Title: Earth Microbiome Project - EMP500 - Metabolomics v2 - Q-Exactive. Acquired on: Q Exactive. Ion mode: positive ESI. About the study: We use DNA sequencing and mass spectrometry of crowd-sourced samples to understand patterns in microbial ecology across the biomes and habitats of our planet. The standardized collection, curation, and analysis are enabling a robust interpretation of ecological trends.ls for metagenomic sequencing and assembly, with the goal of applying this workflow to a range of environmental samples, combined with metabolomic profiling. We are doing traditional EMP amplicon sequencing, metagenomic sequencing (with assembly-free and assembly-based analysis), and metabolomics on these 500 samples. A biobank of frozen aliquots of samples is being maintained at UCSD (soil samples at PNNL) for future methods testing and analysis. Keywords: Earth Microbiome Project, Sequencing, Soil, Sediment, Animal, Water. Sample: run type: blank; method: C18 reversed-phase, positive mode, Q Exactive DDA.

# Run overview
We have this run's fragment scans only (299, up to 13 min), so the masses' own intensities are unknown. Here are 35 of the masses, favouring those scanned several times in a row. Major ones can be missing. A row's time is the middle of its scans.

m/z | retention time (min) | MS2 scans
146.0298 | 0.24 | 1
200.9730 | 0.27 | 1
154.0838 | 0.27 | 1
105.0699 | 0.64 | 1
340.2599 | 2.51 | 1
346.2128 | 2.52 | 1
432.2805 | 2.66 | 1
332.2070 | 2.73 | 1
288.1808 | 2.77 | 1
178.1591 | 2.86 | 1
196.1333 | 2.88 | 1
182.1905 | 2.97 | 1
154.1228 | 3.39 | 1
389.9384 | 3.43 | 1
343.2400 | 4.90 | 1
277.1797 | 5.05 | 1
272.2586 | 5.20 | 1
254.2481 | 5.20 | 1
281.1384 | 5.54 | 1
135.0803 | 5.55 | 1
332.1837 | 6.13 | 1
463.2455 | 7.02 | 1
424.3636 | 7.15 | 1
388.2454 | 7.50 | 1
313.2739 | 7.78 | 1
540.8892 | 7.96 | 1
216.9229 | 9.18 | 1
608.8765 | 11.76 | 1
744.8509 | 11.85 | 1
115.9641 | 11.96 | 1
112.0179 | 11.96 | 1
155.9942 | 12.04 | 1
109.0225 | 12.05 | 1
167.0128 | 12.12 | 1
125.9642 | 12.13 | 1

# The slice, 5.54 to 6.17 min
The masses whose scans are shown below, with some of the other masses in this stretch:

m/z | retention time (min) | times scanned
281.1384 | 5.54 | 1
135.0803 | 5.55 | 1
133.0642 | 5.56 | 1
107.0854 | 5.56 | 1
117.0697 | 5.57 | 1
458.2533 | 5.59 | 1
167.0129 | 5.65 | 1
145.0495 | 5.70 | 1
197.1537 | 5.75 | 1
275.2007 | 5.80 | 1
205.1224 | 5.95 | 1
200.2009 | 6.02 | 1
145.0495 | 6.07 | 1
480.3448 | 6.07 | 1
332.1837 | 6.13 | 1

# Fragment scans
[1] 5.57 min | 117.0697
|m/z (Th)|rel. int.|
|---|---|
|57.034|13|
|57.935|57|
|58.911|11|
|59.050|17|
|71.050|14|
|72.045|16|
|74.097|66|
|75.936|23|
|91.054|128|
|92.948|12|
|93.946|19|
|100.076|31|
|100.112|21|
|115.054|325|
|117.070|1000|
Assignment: The ion is C9H9+.

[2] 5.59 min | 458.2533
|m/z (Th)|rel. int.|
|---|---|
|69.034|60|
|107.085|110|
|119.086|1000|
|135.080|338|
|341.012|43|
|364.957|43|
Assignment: Ranked ion formulas (unconfirmed): C26H36NO6+, score 0.79. If C26H36NO6+: fragment formulas: 135.080 C9H11O+, 119.086 C9H11+, 107.085 C8H11+, 69.034 C4H5O+.

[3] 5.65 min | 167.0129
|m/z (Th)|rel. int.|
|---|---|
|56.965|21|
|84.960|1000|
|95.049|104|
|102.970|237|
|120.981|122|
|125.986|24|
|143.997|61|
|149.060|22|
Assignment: Likely inorganic or metal-containing ion. Estimated probability 0.80.

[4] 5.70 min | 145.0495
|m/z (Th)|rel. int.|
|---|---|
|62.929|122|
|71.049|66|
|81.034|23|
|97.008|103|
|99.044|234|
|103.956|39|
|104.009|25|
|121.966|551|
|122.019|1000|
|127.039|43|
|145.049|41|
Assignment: The ion is C6H9O4+. Some main peaks are unassigned, so the spectrum may be mixed.

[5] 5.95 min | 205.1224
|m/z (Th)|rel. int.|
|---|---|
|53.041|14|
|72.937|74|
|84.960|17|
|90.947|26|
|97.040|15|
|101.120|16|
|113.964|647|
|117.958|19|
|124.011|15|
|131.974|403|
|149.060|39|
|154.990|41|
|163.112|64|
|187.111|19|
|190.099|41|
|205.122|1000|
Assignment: Likely inorganic or metal-containing ion. Estimated probability 0.80.

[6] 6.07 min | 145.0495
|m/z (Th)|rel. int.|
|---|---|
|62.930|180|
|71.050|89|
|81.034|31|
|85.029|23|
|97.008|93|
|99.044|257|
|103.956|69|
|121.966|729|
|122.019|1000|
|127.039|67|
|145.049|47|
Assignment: The ion is C6H9O4+. Some main peaks are unassigned, so the spectrum may be mixed.

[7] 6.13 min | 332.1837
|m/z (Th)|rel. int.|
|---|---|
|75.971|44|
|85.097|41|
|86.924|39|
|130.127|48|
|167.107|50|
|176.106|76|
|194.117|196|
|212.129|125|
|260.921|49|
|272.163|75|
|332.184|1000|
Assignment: Ion formula probably C17H27NNaO4+. Estimated probability 0.71.
Possible structures for C17H27NO4 [M+Na]+ (probability): CC(=O)OCCc1ccc(OCC(O)CNC(C)(C)C)cc1 0.17; something else 0.83
Peaks: 167.107 C10H15O2+; 176.106 C11H14NO+; 194.117 C11H16NO2+; 212.129 C11H18NO3+; 272.163 C15H23NNaO2+ (loss of C2H4O2); 332.184 precursor

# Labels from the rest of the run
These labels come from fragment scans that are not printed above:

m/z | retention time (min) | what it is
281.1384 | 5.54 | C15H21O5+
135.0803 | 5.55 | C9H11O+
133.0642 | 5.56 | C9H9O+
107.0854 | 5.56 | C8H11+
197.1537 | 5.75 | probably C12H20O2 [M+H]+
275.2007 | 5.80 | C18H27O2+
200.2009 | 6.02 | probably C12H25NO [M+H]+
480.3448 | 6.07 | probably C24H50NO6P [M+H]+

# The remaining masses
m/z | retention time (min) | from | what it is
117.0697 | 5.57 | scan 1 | probably C9H9+
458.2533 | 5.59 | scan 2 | unknown
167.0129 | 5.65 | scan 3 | probably an inorganic or metal-containing ion
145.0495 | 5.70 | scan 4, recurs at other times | probably C6H9O4+ (the spectrum may be mixed) (perhaps background, or a peak's tail)
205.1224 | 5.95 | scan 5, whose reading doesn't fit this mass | unknown
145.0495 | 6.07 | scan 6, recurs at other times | probably C6H9O4+ (the spectrum may be mixed) (perhaps background, or a peak's tail)
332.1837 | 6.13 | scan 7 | tentatively C17H27NNaO4+